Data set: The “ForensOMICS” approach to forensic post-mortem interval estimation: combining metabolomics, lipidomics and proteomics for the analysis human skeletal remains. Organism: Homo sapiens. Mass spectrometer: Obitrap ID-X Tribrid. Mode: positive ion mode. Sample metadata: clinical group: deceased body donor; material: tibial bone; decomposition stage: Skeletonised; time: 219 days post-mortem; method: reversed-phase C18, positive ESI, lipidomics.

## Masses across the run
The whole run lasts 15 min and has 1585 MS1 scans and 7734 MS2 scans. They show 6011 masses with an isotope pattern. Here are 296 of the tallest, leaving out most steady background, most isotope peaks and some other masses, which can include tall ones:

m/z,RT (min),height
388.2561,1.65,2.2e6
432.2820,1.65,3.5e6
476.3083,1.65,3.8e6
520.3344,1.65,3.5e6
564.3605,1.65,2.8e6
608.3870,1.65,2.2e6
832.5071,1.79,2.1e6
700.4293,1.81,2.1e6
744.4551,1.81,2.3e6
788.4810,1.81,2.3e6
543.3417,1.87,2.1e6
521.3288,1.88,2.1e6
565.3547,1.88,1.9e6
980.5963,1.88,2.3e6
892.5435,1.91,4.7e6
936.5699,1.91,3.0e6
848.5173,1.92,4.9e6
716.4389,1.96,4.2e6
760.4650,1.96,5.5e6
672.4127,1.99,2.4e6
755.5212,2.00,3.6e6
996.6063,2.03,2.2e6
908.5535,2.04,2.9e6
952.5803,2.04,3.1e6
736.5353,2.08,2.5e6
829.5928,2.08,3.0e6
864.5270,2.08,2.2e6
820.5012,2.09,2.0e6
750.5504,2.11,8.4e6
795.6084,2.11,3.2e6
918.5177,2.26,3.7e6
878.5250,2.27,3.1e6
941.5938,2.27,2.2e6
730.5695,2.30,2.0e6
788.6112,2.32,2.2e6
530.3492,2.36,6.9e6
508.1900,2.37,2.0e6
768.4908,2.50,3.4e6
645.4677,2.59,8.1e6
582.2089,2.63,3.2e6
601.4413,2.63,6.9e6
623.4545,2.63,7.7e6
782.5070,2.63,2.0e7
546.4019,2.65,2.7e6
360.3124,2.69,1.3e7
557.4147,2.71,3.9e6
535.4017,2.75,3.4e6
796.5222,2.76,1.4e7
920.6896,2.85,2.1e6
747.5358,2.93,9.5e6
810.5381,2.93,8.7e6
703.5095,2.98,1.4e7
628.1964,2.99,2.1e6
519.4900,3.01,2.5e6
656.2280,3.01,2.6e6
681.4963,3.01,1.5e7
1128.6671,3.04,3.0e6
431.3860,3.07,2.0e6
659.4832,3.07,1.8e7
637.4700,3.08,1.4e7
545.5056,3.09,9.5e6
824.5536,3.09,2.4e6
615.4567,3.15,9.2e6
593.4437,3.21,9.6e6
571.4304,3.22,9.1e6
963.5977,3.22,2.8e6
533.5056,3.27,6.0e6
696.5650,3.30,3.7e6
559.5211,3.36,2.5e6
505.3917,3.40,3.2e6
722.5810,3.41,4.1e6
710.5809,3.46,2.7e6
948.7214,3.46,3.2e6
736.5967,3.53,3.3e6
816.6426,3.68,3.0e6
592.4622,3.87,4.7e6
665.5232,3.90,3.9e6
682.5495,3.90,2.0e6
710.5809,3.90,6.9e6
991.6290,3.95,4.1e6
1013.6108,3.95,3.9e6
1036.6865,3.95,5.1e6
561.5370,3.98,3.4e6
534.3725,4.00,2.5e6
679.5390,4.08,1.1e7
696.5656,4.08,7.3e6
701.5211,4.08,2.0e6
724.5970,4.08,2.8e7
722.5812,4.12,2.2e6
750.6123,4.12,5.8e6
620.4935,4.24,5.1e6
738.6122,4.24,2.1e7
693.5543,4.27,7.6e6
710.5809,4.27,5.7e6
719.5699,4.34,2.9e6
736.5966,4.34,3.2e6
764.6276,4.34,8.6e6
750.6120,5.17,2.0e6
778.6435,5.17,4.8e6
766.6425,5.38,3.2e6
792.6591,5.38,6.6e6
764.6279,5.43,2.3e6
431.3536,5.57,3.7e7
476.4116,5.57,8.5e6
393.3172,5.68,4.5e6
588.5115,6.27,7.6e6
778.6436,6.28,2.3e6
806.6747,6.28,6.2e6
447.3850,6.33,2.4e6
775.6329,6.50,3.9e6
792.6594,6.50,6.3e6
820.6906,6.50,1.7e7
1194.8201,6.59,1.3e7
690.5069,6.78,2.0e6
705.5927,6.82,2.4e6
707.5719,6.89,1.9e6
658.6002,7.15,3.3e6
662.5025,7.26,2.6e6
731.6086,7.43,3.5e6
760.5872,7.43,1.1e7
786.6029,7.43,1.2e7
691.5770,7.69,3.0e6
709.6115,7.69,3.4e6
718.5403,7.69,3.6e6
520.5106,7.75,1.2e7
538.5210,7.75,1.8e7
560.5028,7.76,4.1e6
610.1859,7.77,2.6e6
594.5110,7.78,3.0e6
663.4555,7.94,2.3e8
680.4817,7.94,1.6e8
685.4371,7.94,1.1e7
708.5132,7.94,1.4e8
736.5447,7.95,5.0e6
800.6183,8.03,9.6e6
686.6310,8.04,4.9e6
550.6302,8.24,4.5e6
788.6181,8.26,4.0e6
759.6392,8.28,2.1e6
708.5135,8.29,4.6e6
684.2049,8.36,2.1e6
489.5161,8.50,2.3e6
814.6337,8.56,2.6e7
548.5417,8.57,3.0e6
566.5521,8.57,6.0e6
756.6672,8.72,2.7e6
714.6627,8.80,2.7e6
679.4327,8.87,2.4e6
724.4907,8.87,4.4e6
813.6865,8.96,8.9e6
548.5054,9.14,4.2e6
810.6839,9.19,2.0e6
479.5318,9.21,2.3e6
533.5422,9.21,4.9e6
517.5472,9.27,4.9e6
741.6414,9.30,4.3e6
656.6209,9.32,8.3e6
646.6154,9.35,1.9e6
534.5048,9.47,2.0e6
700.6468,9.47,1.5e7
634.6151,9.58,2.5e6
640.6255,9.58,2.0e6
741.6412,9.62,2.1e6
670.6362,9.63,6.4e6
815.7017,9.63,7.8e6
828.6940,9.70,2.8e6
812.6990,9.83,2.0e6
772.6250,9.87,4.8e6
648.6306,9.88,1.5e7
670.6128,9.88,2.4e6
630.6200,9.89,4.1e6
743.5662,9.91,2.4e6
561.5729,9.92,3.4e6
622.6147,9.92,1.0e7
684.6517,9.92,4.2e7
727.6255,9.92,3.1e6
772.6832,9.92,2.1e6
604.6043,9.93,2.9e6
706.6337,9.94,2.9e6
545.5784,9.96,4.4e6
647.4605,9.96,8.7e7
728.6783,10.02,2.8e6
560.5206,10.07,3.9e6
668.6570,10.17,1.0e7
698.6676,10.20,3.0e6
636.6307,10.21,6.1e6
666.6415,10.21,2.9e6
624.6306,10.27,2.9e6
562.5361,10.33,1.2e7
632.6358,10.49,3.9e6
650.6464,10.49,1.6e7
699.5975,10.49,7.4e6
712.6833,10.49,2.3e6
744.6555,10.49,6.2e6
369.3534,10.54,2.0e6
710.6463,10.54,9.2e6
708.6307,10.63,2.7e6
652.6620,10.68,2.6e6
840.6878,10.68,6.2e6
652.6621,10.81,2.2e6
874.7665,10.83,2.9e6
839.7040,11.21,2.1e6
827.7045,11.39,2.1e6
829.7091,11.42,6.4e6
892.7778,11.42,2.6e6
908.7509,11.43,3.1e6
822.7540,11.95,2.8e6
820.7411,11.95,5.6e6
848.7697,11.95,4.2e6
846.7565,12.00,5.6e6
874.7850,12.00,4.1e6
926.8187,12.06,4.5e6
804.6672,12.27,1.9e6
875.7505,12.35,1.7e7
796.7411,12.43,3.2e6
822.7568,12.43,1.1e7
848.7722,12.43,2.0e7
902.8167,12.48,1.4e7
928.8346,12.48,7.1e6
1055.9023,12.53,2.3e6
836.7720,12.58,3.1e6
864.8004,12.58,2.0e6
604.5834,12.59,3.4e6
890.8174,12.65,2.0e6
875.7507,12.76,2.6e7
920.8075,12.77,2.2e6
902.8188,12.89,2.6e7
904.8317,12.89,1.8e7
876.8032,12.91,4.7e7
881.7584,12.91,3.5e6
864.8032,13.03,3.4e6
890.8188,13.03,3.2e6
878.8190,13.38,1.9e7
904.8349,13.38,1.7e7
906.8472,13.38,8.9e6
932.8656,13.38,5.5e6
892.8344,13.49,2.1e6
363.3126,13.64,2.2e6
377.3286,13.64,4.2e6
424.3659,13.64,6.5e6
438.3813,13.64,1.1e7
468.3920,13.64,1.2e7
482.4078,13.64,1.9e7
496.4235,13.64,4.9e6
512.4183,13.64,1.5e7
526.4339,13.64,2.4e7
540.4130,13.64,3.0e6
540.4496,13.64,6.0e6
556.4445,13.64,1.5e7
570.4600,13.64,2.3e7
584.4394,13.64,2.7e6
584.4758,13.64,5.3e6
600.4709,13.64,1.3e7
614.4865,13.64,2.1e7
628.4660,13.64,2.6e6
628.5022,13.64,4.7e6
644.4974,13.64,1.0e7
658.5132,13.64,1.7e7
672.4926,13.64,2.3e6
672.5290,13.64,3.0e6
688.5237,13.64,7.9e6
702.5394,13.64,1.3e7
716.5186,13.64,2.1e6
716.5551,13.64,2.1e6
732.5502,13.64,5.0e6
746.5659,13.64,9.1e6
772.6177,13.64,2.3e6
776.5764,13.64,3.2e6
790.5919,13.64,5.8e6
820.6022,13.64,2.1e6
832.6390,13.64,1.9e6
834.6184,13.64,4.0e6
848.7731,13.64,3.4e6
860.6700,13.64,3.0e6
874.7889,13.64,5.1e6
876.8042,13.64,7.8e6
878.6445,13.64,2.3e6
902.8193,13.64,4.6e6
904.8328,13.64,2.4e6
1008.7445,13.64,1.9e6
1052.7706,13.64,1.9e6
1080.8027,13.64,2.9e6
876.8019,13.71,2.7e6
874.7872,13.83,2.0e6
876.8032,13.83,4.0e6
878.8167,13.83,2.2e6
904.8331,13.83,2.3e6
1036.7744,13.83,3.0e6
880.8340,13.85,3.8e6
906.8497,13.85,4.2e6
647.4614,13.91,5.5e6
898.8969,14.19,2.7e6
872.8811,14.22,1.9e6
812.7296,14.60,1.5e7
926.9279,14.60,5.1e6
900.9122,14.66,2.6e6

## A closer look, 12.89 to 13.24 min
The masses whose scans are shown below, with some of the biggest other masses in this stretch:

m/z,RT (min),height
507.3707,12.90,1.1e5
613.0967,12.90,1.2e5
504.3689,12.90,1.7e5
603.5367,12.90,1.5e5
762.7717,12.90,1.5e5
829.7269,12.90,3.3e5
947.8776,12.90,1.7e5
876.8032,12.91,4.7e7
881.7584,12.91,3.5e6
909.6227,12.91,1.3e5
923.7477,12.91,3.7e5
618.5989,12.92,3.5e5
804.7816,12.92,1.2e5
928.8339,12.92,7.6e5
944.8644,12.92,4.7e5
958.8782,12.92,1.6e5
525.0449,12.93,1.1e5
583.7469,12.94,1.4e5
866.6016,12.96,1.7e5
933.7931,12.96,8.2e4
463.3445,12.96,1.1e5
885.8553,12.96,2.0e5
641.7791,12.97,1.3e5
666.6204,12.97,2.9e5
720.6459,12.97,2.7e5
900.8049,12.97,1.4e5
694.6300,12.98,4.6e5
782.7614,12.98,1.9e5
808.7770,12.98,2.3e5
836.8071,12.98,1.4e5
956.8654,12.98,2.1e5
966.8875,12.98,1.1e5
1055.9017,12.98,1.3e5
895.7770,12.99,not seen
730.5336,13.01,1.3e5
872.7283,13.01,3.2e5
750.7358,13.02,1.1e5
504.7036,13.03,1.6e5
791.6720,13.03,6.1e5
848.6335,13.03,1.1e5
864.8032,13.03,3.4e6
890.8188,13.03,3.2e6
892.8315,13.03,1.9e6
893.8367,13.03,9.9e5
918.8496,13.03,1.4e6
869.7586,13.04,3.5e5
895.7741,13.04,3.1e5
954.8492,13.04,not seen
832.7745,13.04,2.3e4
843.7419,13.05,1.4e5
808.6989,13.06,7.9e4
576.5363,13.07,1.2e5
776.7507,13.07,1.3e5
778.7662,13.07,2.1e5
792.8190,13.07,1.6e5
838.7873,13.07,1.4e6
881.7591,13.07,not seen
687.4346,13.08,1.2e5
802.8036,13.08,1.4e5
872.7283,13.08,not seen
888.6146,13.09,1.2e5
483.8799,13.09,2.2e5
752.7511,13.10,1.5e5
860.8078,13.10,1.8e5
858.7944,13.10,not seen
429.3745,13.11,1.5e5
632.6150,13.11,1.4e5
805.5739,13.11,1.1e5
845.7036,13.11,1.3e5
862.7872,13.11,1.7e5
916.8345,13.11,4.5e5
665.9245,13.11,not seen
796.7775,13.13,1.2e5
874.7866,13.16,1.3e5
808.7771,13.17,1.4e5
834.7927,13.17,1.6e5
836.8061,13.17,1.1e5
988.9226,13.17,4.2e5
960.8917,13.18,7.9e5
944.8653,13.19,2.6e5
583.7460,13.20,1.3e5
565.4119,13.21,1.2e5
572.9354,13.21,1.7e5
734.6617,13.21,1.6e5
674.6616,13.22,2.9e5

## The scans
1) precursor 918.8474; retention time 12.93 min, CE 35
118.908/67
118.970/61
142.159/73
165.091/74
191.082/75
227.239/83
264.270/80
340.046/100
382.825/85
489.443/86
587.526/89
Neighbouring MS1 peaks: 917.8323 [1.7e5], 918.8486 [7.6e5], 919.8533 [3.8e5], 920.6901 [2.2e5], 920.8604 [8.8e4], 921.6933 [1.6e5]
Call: Ion formula probably C58H112NO6+. This scan alone may not settle the call.

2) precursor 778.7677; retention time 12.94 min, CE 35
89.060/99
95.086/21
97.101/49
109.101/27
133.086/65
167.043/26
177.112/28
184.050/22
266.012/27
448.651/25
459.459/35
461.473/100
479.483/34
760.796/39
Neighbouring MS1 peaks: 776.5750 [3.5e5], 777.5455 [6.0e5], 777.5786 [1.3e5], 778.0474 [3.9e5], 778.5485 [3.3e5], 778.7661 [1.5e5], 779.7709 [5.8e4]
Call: Fragments with one fitting formula: 109.101 C8H13+, 97.101 C7H13+, 95.086 C7H11+, 89.060 C4H9O2+. Commonly read as 89.060 (polyethylene glycol unit), though other structures fit. Formula: undetermined. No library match. The spectrum may be mixed.

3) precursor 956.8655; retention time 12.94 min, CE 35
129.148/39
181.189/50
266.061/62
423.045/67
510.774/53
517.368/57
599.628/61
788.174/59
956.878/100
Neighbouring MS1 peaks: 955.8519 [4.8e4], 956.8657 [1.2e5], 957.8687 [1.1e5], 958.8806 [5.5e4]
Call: Ion formula probably C61H114NO6+.

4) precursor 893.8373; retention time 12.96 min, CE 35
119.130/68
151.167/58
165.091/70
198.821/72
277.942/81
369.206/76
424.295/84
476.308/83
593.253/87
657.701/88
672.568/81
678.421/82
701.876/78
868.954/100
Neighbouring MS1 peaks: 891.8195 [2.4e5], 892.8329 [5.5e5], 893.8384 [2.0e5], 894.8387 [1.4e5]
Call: The ion is C56H110NO6+. What was isolated is the M+1 isotope of that ion.

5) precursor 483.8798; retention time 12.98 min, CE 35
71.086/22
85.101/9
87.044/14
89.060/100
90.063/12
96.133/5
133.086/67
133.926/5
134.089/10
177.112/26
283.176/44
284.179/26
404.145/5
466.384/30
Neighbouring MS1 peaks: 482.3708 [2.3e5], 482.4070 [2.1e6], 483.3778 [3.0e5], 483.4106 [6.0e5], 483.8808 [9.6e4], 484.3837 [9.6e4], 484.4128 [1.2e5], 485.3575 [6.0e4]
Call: Fragments with one fitting formula: 89.060 C4H9O2+, 87.044 C4H7O2+, 85.101 C6H13+, 71.086 C5H11+. Commonly read as 89.060 (polyethylene glycol unit), though other structures fit. Formula: undetermined. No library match. The spectrum may be mixed.

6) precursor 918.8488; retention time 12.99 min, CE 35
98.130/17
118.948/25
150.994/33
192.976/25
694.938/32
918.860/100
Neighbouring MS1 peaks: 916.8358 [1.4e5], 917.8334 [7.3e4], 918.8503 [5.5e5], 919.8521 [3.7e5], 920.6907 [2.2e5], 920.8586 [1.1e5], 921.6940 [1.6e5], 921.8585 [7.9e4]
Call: Ion formula probably C58H112NO6+. This scan alone may not settle the call.

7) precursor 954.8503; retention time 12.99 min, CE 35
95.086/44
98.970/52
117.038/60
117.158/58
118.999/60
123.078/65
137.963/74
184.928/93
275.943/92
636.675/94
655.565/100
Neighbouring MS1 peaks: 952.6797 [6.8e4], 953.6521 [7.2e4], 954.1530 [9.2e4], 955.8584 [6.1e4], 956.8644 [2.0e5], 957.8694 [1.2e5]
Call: Ion C61H112NO6+, likely [M+NH4]+ of C61H108O6; structure open.

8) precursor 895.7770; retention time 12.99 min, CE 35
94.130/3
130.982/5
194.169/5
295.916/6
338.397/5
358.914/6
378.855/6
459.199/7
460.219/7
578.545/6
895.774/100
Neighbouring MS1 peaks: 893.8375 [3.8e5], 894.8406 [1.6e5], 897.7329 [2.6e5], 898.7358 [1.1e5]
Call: Ion formula probably C58H103O6+. This scan alone may not settle the call.

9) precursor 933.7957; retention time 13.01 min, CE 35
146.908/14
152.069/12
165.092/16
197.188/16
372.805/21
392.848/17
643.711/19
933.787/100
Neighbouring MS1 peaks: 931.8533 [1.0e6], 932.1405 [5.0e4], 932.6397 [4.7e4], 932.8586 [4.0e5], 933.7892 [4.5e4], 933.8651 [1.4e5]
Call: Ion formula probably C61H105O6+. This scan alone may not settle the call. The spectrum may be mixed.

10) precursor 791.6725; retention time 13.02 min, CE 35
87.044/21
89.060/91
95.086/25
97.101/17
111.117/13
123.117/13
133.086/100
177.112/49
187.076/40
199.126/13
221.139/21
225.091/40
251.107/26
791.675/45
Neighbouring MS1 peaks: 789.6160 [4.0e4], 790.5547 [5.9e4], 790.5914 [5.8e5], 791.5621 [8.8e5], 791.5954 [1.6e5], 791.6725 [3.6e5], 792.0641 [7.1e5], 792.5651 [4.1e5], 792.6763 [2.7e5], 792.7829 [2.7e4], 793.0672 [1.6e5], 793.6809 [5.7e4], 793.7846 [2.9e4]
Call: Fragments with one fitting formula: 123.117 C9H15+, 111.117 C8H15+, 97.101 C7H13+, 95.086 C7H11+, 89.060 C4H9O2+, 87.044 C4H7O2+. Commonly read as 89.060 (polyethylene glycol unit), though other structures fit. Formula: undetermined. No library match. The spectrum may be mixed.

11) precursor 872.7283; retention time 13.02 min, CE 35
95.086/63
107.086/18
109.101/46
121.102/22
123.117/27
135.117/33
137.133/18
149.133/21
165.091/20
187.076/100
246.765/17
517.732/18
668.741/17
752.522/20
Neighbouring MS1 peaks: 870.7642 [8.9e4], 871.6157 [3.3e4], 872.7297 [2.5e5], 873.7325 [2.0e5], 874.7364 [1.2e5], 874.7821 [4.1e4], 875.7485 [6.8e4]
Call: Fragments with one fitting formula: 165.091 C10H13O2+, 149.133 C11H17+, 137.133 C10H17+, 135.117 C10H15+, 123.117 C9H15+, 121.102 C9H13+, 109.101 C8H13+, 107.086 C8H11+, 95.086 C7H11+. Formula: undetermined. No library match.

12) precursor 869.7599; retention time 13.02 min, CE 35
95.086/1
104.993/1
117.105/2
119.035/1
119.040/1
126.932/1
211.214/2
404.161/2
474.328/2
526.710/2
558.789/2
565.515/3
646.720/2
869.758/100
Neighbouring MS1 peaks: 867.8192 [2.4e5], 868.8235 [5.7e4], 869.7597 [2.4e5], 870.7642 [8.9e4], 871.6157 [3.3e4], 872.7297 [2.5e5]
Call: Ion formula probably C56H101O6+. This scan alone may not settle the call.

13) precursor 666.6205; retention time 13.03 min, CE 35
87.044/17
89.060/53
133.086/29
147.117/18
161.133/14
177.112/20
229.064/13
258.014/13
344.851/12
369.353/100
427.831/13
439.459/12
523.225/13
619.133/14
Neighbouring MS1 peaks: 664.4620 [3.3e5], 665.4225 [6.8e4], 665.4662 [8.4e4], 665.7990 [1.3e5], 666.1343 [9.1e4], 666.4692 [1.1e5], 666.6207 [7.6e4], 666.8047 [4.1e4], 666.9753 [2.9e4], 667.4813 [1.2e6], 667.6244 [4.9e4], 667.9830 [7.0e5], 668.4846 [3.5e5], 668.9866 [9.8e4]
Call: The ion is C45H80NO2+. The spectrum may be mixed.

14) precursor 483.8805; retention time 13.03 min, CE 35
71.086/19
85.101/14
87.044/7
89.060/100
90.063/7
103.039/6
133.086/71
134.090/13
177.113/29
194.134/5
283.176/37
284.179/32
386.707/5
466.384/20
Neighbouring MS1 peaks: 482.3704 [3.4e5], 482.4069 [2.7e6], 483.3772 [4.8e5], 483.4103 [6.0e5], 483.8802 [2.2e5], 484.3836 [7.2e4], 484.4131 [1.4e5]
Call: Fragments with one fitting formula: 103.039 C4H7O3+, 89.060 C4H9O2+, 87.044 C4H7O2+, 85.101 C6H13+, 71.086 C5H11+. Commonly read as 89.060 (polyethylene glycol unit), though other structures fit. Formula: undetermined. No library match. The spectrum may be mixed.

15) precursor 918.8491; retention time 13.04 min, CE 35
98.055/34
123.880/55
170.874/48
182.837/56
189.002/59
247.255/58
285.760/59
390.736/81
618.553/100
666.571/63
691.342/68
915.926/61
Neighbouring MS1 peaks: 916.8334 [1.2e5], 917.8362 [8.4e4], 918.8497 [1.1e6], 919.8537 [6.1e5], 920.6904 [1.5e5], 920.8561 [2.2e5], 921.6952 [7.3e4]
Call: The ion is C58H112NO6+. This scan alone may not settle the call. Some main peaks are unassigned, so the spectrum may be mixed.

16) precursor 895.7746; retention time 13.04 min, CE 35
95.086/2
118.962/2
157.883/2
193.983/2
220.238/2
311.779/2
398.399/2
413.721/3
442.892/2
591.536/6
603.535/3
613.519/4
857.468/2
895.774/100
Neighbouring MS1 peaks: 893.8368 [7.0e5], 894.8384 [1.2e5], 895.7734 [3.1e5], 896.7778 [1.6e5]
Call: The ion is C56H104NaO6+. This scan alone may not settle the call.

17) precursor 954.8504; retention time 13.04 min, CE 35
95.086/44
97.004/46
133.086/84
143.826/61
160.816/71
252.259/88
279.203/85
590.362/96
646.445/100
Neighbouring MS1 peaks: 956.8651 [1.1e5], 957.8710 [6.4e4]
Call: Ion formula probably C61H112NO6+.

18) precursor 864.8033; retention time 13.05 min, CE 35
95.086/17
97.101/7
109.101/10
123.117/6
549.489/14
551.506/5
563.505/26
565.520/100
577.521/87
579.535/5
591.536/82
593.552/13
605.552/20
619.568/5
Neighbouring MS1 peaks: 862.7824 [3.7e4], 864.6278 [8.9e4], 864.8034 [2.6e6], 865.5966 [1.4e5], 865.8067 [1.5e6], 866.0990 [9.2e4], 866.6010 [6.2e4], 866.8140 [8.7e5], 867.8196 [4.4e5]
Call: triacylglycerol; TG 51:1; C54H102O6; [M+NH4]+. Only the total of carbons and double bonds is known.
Peak assignments: m/z 95.086 C7H11+ | m/z 97.101 C7H13+ | m/z 109.101 C8H13+ | m/z 123.117 C9H15+ | m/z 549.489 C35H65O4+ | m/z 563.505 C36H67O4+ | m/z 565.520 C36H69O4+ | m/z 577.521 C37H69O4+ | m/z 579.535 C37H71O4+ | m/z 591.536 C38H71O4+ | m/z 593.552 C38H73O4+ | m/z 605.552 C39H73O4+ | m/z 619.568 C40H75O4+

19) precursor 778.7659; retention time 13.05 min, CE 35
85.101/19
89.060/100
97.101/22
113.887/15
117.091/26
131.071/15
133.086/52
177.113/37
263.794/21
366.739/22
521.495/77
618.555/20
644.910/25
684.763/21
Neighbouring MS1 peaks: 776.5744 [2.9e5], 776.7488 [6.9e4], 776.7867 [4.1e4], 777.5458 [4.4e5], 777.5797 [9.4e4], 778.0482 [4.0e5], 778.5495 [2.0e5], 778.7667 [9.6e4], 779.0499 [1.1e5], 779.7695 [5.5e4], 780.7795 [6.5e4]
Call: Ion formula probably C50H100NO4+. Another ion of the same compound would help confirm this. Estimated probability 0.54. The spectrum may be mixed.
Peak assignments: m/z 85.101 C6H13+ | m/z 97.101 C7H13+ | m/z 117.091 C6H13O2+ | m/z 131.071 C6H11O3+ | m/z 521.495 C34H65O3+

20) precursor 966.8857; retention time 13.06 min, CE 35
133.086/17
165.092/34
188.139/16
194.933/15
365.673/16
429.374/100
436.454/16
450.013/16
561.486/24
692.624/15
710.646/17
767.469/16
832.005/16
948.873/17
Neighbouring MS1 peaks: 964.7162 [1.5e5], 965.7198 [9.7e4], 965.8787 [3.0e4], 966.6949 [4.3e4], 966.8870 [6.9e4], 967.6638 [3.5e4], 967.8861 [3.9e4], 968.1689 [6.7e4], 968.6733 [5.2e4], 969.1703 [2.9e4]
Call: Mass differences fit H2O to 948.873. Fragments with one fitting formula: 165.092 C10H13O2+. Formula: undetermined. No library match.

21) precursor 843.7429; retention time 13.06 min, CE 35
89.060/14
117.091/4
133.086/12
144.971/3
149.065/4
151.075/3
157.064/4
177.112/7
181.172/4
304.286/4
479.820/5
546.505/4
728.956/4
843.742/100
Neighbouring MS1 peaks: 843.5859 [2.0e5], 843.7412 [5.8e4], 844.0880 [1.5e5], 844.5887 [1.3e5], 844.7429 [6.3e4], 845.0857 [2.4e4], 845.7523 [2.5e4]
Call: Fragments with one fitting formula: 117.091 C6H13O2+, 89.060 C4H9O2+. Commonly read as 89.060 (polyethylene glycol unit), though other structures fit. Formula: undetermined. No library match. The spectrum may be mixed.

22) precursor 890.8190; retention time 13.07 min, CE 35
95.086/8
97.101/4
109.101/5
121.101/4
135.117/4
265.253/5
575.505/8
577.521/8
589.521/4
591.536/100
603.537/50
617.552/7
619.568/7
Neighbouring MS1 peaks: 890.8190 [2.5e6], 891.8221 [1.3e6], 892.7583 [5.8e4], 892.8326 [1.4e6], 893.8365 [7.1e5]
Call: [M+NH4]+ of TG 53:2, C56H104O6 (rule-based lipid annotation).
Peak assignments: m/z 95.086 C7H11+ | m/z 109.101 C8H13+ | m/z 265.253 C18H33O+ | m/z 575.505 C37H67O4+ | m/z 577.521 C37H69O4+ | m/z 589.521 C38H69O4+ | m/z 591.536 C38H71O4+ | m/z 603.537 C39H71O4+ | m/z 617.552 C40H73O4+ | m/z 619.568 C40H75O4+

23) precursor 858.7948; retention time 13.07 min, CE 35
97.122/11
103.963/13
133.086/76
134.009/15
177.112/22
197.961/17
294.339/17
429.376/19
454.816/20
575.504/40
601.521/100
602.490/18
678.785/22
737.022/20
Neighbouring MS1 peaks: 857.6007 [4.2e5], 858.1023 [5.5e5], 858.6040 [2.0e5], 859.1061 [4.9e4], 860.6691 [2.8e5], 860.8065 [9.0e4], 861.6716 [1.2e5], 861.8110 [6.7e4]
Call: Ion formula probably C55H104NO5+.
Peak assignments: m/z 575.504 C37H67O4+ | m/z 601.521 C39H69O4+ | m/z 602.490 C38H66O5+•

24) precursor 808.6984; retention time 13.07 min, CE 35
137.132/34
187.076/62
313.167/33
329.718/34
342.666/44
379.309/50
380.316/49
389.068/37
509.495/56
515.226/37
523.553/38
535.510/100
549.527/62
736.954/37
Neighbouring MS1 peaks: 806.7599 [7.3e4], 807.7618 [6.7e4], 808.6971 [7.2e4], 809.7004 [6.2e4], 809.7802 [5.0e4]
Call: Ion formula probably C56H90NO2+. Some main peaks are unassigned, so the spectrum may be mixed.

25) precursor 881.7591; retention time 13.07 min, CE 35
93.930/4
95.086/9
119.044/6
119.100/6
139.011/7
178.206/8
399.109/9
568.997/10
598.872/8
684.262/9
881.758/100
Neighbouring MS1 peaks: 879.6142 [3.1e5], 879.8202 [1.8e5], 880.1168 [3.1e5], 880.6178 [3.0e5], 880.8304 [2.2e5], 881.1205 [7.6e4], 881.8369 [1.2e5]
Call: The ion is C55H102NaO6+. This scan alone may not settle the call.

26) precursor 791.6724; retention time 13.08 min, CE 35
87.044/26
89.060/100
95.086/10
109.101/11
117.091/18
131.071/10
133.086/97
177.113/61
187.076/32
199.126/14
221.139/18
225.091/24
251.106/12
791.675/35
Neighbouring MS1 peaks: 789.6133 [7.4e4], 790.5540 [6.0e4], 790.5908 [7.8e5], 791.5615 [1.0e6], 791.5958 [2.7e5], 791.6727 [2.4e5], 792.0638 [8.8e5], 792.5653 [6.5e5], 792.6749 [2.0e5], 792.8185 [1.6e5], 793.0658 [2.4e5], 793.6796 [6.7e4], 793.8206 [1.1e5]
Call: Fragments with one fitting formula: 131.071 C6H11O3+, 117.091 C6H13O2+, 109.101 C8H13+, 95.086 C7H11+, 89.060 C4H9O2+, 87.044 C4H7O2+. Commonly read as 89.060 (polyethylene glycol unit), though other structures fit. Formula: undetermined. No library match. The spectrum may be mixed.

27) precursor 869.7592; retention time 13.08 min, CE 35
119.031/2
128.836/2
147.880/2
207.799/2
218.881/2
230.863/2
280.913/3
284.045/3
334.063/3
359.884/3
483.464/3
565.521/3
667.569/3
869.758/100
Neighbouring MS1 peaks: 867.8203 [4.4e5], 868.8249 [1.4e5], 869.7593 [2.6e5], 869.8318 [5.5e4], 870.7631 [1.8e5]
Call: Elutes with scan 18, and together they fit one molecule, C54H102O6, as [M+NH4]+ there and [M+Na]+ here. Without that clue: Ion formula probably C56H101O6+. This scan alone may not settle the call.

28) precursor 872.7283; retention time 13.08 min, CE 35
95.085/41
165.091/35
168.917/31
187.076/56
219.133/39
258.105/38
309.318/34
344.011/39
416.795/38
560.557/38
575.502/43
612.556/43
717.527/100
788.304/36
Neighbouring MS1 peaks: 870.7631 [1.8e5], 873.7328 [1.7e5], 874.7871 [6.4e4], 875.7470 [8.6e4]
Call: Fragments with one fitting formula: 165.091 C10H13O2+, 95.085 C7H11+. Formula: undetermined. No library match.

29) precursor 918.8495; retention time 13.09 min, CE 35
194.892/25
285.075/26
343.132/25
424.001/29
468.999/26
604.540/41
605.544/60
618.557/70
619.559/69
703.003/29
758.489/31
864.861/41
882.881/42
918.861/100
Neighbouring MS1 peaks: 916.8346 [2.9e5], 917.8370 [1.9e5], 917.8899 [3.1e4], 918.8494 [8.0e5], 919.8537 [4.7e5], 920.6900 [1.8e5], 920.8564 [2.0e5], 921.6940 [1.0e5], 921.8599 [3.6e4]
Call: Ion formula probably C58H112NO6+.

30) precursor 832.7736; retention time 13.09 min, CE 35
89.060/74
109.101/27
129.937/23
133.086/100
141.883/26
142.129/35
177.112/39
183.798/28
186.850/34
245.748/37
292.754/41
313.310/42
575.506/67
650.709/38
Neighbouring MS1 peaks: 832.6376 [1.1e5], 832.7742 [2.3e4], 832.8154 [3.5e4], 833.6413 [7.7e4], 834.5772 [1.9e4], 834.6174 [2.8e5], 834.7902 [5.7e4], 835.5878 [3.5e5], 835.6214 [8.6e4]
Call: Ion C53H102NO5+, likely [M+NH4]+ of C53H98O5; structure open. Estimated probability 0.79. Class: Glycerolipids. This scan alone may not settle the call. The spectrum may be mixed.
Peak assignments: m/z 109.101 C8H13+ | m/z 313.310 C20H41O2+ | m/z 575.506 C37H67O4+

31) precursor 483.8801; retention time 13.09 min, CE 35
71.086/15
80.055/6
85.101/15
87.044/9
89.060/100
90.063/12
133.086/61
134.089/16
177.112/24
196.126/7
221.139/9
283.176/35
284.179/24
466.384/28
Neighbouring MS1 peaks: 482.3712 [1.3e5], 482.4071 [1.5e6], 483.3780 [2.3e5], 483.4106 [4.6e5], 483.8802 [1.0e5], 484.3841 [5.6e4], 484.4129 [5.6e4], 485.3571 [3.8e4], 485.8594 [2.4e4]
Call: Fragments with one fitting formula: 89.060 C4H9O2+, 87.044 C4H7O2+, 85.101 C6H13+, 71.086 C5H11+. Commonly read as 89.060 (polyethylene glycol unit), though other structures fit. Formula: undetermined. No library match. The spectrum may be mixed.

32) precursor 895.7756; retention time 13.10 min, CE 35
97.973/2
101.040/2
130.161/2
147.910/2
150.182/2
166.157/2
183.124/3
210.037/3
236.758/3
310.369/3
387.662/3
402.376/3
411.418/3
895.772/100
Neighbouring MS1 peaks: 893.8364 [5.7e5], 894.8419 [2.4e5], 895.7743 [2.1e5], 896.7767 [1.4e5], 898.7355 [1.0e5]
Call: Elutes with scan 22, and together they fit one molecule, C56H104O6, as [M+NH4]+ there and [M+Na]+ here. Going by this scan only: Ion formula probably C58H103O6+. This scan alone may not settle the call.

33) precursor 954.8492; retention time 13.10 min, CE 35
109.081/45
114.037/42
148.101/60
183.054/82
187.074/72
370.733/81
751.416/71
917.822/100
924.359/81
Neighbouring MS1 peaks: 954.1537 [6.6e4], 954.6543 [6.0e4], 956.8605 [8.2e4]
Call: Ion formula probably C61H112NO6+.

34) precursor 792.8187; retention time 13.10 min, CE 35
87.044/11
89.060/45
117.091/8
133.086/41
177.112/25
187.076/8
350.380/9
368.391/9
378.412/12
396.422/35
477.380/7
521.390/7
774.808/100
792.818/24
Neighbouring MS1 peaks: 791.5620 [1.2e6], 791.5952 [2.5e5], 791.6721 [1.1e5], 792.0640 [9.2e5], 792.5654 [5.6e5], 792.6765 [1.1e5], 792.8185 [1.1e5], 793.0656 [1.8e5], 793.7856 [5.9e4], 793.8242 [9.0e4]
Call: Tentatively the lipid Cer 52:0;O2 (C52H105NO3, [M+H]+). Estimated probability 0.51. The spectrum may be mixed.
Peak assignments: m/z 87.044 C4H7O2+ | m/z 117.091 C6H13O2+ | m/z 774.808 C52H104NO2+ | m/z 792.818 precursor

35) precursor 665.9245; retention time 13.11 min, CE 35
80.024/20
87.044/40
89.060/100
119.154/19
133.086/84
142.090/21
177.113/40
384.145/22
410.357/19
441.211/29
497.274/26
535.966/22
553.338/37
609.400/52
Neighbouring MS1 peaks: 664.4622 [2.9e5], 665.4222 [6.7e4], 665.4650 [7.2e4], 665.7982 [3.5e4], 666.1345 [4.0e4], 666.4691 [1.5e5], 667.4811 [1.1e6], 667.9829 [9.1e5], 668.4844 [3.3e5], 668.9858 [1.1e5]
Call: Fragments with one fitting formula: 89.060 C4H9O2+, 87.044 C4H7O2+. Commonly read as 89.060 (polyethylene glycol unit), though other structures fit. Formula: undetermined. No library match.

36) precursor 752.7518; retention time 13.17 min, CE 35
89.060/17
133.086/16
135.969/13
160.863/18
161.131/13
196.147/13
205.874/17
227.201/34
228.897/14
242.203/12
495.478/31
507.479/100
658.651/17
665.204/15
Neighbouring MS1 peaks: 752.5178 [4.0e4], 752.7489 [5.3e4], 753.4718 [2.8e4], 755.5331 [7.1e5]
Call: Fragments with one fitting formula: 89.060 C4H9O2+. Commonly read as 89.060 (polyethylene glycol unit), though other structures fit. Formula: undetermined. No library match.

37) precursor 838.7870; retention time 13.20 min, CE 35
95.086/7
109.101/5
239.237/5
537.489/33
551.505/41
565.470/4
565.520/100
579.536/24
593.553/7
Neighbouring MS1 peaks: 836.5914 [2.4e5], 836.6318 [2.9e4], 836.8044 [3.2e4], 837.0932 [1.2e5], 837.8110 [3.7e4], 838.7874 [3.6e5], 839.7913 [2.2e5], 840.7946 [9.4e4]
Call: Level 3: TG 49:0 | C52H100O6 | [M+NH4]+.
Peak assignments: m/z 95.086 C7H11+ | m/z 109.101 C8H13+ | m/z 239.237 C16H31O+ | m/z 537.489 C34H65O4+ | m/z 551.505 C35H67O4+ | m/z 565.520 C36H69O4+ | m/z 579.536 C37H71O4+

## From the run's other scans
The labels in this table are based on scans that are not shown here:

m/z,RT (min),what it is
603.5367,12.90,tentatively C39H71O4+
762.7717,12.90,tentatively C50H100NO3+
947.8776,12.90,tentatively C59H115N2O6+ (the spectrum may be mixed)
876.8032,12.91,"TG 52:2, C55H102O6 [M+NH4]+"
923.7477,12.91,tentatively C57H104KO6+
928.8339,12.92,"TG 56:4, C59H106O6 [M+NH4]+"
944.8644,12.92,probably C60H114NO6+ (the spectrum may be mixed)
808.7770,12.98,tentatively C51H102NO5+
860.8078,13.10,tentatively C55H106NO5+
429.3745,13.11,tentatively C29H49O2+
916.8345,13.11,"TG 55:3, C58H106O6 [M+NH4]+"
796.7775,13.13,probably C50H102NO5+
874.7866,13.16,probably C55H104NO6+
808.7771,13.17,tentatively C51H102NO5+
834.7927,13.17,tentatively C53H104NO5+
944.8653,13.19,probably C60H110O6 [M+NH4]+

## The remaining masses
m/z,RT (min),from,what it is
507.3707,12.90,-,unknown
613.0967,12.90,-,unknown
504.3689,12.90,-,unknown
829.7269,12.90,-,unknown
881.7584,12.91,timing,probably [M+Na]+ of the molecule that gives 876.8032 (TG 52:2)
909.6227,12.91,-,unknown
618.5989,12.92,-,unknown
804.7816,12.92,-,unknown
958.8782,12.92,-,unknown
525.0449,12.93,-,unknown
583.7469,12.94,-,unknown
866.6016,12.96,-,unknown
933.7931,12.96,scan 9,tentatively C61H105O6+ (the spectrum may be mixed)
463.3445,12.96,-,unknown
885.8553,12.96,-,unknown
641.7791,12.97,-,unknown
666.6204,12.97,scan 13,probably C45H80NO2+ (the spectrum may be mixed)
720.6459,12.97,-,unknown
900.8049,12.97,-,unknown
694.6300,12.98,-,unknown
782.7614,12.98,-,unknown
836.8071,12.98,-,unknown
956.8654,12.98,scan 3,tentatively C61H114NO6+
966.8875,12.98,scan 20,unknown
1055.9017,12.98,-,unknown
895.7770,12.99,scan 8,"tentatively C58H103O6+ (not in the survey scan, so doubtful)"
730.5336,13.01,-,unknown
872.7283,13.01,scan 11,unknown
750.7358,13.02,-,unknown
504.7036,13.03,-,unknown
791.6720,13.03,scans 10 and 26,unknown
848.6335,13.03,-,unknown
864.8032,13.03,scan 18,"TG 51:1, C54H102O6 [M+NH4]+"
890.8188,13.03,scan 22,"TG 53:2, C56H104O6 [M+NH4]+"
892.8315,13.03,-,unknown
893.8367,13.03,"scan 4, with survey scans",probably an isotope peak of 892.8315
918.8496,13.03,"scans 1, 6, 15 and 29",tentatively C58H112NO6+
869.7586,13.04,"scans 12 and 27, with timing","tentatively C56H101O6+, though it may just be [M+Na]+ of the molecule that gives 864.8032 (TG 51:1)"
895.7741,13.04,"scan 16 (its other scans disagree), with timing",probably [M+Na]+ of the molecule that gives 890.8188 (TG 53:2)
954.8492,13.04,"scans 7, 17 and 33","probably C61H108O6 [M+NH4]+ (not in the survey scan, so doubtful)"
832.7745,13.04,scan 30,probably C53H98O5 [M+NH4]+ (the spectrum may be mixed)
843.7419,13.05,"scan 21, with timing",probably [M+Na]+ of the molecule that gives 838.7873 (TG 49:0)
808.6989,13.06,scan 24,tentatively C56H90NO2+ (the spectrum may be mixed)
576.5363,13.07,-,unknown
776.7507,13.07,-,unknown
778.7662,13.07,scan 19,tentatively C50H100NO4+ (the spectrum may be mixed)
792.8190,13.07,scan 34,"tentatively Cer 52:0;O2, C52H105NO3 [M+H]+ (the spectrum may be mixed)"
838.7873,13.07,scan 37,"TG 49:0, C52H100O6 [M+NH4]+"
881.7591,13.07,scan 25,"probably C55H102NaO6+ (not in the survey scan, so doubtful)"
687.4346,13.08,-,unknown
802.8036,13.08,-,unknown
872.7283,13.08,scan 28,unknown
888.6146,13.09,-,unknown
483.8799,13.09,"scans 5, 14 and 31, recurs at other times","unknown (perhaps background, or a peak's tail)"
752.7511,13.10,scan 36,unknown
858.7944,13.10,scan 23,"tentatively C55H104NO5+ (not in the survey scan, so doubtful)"
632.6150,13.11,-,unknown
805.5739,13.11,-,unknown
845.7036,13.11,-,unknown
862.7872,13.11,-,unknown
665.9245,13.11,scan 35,unknown
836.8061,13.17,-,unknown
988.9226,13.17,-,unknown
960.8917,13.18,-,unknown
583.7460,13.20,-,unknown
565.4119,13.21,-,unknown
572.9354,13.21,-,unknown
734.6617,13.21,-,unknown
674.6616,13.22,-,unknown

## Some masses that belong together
- At 12.91 min, 2 masses probably come from one molecule, TG 52:2 (C55H102O6): 876.8032 [M+NH4]+ and 881.7584 [M+Na]+.
- At 13.03 min, 2 masses probably come from one molecule, TG 53:2 (C56H104O6): 890.8188 [M+NH4]+ and 895.7741 [M+Na]+.
- At 13.07 min, 2 masses probably come from one molecule, TG 49:0 (C52H100O6): 838.7873 [M+NH4]+ and 843.7419 [M+Na]+.